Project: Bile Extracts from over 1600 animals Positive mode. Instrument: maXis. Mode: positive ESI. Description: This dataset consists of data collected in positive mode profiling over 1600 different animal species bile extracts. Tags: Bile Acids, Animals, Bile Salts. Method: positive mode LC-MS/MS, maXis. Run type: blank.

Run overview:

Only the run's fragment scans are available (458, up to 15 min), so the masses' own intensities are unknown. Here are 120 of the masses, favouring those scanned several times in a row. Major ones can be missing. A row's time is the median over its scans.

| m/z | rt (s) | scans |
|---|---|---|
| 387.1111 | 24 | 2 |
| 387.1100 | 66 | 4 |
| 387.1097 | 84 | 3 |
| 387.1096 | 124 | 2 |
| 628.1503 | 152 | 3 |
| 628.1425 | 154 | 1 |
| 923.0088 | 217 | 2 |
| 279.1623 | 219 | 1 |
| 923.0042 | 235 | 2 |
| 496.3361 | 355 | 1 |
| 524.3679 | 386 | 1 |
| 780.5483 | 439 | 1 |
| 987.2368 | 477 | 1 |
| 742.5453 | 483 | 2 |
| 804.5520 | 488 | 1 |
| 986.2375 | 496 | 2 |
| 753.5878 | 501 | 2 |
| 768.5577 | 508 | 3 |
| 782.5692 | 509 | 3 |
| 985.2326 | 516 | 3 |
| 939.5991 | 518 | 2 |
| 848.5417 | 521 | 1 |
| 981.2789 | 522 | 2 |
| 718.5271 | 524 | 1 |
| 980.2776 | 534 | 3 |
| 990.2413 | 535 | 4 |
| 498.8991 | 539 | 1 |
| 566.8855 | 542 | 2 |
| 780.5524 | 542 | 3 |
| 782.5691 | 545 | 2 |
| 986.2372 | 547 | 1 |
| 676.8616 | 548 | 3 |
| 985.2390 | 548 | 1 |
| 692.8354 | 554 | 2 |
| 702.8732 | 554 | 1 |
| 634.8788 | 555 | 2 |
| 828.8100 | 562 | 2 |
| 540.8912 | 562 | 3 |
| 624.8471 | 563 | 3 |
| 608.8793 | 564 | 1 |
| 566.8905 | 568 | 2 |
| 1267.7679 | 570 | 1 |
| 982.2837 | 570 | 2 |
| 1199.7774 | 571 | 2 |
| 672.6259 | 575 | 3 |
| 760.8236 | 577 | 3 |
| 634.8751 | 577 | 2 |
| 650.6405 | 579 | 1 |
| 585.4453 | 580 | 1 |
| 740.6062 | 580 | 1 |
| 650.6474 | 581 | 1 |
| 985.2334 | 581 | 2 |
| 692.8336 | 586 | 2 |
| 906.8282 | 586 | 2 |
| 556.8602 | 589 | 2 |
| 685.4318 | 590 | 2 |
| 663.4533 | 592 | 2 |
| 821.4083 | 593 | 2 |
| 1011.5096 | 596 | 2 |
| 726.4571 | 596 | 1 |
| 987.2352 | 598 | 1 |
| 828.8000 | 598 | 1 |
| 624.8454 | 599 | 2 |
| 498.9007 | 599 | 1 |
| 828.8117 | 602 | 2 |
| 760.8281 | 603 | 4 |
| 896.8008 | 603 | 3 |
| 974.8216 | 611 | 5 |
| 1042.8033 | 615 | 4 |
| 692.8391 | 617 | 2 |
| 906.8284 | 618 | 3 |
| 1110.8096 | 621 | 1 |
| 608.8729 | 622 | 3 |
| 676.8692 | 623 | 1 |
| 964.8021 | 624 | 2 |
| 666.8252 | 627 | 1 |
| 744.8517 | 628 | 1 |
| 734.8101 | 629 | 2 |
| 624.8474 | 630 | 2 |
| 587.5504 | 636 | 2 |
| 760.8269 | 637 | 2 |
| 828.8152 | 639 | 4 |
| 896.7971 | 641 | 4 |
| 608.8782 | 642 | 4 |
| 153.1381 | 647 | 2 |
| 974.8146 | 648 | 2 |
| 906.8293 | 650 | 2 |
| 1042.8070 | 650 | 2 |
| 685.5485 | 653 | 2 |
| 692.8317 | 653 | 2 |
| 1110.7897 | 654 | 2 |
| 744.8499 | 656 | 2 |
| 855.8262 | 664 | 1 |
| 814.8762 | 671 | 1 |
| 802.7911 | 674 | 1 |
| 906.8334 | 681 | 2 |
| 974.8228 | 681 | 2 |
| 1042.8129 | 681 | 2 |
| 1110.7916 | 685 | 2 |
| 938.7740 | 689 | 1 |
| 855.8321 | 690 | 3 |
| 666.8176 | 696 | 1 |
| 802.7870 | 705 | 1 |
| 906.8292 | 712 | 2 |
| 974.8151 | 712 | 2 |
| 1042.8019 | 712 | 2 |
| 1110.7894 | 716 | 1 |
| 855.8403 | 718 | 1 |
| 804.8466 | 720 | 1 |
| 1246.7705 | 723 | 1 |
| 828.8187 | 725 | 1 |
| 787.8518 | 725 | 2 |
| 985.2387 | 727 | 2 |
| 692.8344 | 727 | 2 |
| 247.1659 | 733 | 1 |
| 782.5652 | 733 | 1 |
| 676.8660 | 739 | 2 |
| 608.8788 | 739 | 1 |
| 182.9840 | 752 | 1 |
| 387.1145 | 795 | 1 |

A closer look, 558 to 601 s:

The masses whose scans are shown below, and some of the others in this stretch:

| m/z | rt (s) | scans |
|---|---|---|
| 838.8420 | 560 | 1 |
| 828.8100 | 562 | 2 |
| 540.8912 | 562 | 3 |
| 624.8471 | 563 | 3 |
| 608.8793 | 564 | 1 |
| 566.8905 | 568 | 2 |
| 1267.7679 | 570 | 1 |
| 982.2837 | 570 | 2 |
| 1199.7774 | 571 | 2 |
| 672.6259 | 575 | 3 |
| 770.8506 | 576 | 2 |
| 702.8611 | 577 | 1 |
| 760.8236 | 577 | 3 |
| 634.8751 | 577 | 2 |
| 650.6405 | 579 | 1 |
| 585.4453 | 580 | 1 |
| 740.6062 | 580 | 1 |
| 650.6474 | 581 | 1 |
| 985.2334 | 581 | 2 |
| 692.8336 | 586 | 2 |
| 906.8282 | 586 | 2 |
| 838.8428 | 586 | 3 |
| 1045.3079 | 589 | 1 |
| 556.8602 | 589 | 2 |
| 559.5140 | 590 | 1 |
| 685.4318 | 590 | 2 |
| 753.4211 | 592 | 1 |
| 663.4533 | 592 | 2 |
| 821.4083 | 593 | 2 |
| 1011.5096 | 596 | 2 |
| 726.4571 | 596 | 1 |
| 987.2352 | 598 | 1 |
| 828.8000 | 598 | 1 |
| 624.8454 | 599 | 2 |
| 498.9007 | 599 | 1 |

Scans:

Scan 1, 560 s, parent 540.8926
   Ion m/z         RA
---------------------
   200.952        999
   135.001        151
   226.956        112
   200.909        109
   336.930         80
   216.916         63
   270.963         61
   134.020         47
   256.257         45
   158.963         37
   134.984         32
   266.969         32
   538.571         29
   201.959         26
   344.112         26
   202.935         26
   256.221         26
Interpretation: Likely inorganic or metal-containing ion. Estimated probability 0.80.

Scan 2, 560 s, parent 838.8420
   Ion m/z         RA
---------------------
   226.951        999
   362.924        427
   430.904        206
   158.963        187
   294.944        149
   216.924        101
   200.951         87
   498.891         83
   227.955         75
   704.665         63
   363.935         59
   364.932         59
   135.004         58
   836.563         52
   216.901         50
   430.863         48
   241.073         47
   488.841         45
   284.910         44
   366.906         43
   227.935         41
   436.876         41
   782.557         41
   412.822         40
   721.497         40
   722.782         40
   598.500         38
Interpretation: Likely salt cluster ion. Estimated probability 0.71.

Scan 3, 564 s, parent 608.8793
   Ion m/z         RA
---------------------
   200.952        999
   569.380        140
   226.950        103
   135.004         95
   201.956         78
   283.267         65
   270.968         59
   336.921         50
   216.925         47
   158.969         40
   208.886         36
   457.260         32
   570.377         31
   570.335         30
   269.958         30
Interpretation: Likely inorganic or metal-containing ion. Estimated probability 0.80.

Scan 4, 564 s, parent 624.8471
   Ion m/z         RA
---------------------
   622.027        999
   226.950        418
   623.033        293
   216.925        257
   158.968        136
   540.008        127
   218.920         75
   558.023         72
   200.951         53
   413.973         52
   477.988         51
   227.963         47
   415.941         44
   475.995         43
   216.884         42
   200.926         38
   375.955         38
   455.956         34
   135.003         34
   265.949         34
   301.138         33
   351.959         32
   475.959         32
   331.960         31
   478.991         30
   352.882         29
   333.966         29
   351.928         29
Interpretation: Likely inorganic or metal-containing ion. A better scan would help confirm this. Estimated probability 0.78.

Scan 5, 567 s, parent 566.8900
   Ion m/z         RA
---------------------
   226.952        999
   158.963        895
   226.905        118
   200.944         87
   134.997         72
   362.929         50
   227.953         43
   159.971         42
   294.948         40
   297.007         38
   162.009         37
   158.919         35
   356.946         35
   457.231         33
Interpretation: Likely salt cluster ion. Estimated probability 0.80.

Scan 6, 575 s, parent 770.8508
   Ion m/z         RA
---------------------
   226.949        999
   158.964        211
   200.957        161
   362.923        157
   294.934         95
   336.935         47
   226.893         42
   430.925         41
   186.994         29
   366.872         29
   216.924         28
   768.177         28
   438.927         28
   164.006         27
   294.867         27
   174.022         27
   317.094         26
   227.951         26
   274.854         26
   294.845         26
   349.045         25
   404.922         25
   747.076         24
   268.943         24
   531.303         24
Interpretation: Likely salt cluster ion. Estimated probability 0.90.

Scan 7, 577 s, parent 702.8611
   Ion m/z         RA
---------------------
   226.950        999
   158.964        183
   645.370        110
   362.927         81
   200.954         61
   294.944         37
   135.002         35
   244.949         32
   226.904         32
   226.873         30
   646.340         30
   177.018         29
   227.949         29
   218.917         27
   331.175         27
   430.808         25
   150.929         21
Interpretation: Likely salt cluster ion. A better scan would help confirm this. Estimated probability 0.80.

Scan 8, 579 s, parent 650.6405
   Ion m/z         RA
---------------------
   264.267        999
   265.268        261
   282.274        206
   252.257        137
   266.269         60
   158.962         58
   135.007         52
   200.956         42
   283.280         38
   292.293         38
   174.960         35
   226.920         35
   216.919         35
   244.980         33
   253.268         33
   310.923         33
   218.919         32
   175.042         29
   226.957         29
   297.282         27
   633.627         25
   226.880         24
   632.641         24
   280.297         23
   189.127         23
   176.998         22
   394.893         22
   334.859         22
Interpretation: Likely the lipid Cer 42:1;O2 (C42H83NO3, [M+H]+). A better scan would help confirm this. Estimated probability 0.71.
Assigned peaks: 264.267 = C18H34N+

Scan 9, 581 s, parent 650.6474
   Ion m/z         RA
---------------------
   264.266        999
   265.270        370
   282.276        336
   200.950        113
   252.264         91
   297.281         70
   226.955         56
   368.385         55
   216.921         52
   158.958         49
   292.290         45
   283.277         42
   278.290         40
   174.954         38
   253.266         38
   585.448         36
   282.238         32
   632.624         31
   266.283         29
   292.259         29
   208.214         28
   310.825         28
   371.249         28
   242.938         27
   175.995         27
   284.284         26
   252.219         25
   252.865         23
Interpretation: Ion formula C42H84NO3+; adduct and structure open. A better scan would help confirm this. Some main peaks are unassigned, so the spectrum may be mixed.

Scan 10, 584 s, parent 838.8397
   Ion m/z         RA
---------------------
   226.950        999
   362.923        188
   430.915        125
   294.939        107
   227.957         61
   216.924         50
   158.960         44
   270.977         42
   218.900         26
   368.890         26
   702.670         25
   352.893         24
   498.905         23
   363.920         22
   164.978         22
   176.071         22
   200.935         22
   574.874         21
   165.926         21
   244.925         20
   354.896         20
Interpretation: Likely salt cluster ion. Estimated probability 0.89.

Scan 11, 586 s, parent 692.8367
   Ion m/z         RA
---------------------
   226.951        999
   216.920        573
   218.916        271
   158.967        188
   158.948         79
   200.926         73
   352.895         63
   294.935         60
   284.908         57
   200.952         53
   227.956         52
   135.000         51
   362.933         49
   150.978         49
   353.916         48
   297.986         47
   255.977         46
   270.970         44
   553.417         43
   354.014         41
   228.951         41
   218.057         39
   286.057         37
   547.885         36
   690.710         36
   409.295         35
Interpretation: Likely inorganic or metal-containing ion. Estimated probability 0.80.

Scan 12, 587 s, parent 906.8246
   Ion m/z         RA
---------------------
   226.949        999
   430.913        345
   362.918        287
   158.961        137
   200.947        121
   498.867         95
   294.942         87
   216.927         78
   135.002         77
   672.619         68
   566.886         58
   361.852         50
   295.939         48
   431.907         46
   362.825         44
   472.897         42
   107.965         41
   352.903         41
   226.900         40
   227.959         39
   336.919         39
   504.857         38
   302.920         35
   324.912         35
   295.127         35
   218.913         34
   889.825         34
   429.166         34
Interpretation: Likely salt cluster ion. A better scan would help confirm this. Estimated probability 0.88.

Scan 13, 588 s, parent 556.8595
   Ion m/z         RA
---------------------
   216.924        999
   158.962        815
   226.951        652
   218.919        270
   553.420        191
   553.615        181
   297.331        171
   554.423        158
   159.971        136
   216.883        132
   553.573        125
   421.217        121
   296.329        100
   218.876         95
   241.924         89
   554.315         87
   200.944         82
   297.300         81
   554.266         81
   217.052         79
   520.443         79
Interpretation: Likely inorganic or metal-containing ion. Estimated probability 0.80.

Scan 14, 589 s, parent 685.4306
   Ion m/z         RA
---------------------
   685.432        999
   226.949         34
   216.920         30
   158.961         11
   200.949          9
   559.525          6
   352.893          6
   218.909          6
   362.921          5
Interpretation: Ion formula C42H63NaO4P+; adduct and structure open. Another ion of the same compound would help confirm this.

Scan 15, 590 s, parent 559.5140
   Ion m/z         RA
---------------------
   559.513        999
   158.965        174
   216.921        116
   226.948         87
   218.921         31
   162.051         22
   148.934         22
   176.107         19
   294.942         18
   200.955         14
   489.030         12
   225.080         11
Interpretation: Likely inorganic or metal-containing ion. Estimated probability 0.80.

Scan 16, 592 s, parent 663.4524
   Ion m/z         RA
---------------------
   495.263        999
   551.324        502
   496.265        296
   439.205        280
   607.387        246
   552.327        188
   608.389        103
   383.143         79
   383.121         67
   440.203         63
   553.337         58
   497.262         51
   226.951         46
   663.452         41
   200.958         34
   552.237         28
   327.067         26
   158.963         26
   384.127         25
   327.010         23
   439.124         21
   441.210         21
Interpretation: Neutral formula C42H63O4P ([M+H]+); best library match Tris(2,4-di-tert-butylphenyl)phosphate, SMILES CC(C)(C)c1ccc(OP(=O)(Oc2ccc(C(C)(C)C)cc2C(C)(C)C)Oc2ccc(C(C)(C)C)cc2C(C)(C)C)c(C(C)(C)C)c1.
Assigned peaks: 383.143 = C22H24O4P+; 439.205 = C26H32O4P+; 495.263 = C30H40O4P+ loss of C12H24; 551.324 = C34H48O4P+ loss of C8H16; 607.387 = C38H56O4P+ loss of C4H8; 663.452 = C42H64O4P+ precursor

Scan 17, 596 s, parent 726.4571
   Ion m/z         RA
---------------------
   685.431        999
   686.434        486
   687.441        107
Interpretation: Ranked ion formulas (unconfirmed): C42H64NO9+ 0.13.

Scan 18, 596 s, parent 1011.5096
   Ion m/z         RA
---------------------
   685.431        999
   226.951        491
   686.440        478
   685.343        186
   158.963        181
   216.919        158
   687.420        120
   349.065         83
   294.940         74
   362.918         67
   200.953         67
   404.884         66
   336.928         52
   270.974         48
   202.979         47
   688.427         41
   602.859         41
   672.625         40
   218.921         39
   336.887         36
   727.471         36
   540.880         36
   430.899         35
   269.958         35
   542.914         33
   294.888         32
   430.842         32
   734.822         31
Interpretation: Tentative composition C49H80NaO20+. Estimated probability 0.54.
Assigned peaks: 202.979 = C4H4NaO8+; 687.420 = C32H63O15+

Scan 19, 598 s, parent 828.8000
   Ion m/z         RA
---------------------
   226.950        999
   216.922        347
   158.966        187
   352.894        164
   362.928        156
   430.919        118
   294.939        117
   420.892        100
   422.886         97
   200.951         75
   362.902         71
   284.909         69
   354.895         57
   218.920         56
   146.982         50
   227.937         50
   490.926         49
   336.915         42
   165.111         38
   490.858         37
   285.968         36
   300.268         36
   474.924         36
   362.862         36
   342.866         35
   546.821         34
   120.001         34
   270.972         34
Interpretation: Probably not a sample metabolite as such: salt cluster ion, C11H11O22ClNa13+. Estimated probability 0.58.

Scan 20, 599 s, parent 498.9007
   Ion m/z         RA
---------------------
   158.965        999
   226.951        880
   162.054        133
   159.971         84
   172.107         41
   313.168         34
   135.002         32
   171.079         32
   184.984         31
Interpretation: Likely salt cluster ion. A better scan would help confirm this. Estimated probability 0.78.

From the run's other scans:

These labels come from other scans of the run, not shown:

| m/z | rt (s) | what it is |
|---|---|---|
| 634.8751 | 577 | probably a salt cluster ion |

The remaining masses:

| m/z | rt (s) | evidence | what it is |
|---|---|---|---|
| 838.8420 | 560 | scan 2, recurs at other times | probably a salt cluster ion (perhaps background, or a peak's tail) |
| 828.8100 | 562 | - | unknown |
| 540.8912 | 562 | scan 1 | probably an inorganic or metal-containing ion |
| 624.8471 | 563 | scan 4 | probably an inorganic or metal-containing ion |
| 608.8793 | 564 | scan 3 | probably an inorganic or metal-containing ion |
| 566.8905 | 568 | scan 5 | probably a salt cluster ion |
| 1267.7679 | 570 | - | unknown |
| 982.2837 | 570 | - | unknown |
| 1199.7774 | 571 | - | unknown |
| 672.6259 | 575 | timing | probably [M+Na]+ of the molecule that gives 650.6405 (likely Cer 42:1;O2) |
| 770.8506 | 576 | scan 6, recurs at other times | probably a salt cluster ion (perhaps background, or a peak's tail) |
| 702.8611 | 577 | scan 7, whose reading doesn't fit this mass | unknown |
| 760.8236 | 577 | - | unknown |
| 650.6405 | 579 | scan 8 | likely Cer 42:1;O2, C42H83NO3 [M+H]+ |
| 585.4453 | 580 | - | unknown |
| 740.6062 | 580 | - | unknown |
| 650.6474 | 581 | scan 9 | probably C42H84NO3+ (the spectrum may be mixed) |
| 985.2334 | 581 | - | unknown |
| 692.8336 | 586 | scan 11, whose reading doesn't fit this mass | unknown |
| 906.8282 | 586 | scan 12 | probably a salt cluster ion |
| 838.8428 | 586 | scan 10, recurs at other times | probably a salt cluster ion (perhaps background, or a peak's tail) |
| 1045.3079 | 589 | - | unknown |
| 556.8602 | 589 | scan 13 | probably an inorganic or metal-containing ion |
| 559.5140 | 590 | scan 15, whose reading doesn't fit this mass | unknown |
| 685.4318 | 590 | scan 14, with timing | probably [M+Na]+ of the molecule that gives 663.4533 (putatively Tris(2,4-di-tert-butylphenyl)phosphate), usually a lab contaminant |
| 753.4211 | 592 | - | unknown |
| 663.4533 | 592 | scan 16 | putatively Tris(2,4-di-tert-butylphenyl)phosphate, C42H63O4P [M+H]+, usually a lab contaminant |
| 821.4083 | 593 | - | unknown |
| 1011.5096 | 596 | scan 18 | tentatively C49H80NaO20+ |
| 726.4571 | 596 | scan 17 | unknown |
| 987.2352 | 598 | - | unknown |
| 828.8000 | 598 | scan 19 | probably a salt cluster ion |
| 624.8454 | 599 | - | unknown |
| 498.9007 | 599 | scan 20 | probably a salt cluster ion |

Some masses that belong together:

- At 579 s, 2 masses probably come from one molecule, likely Cer 42:1;O2 (C42H83NO3): 650.6405 [M+H]+ and 672.6259 [M+Na]+.
- At 592 s, 2 masses probably come from one molecule, putatively Tris(2,4-di-tert-butylphenyl)phosphate (C42H63O4P), usually a lab contaminant: 663.4533 [M+H]+ and 685.4318 [M+Na]+.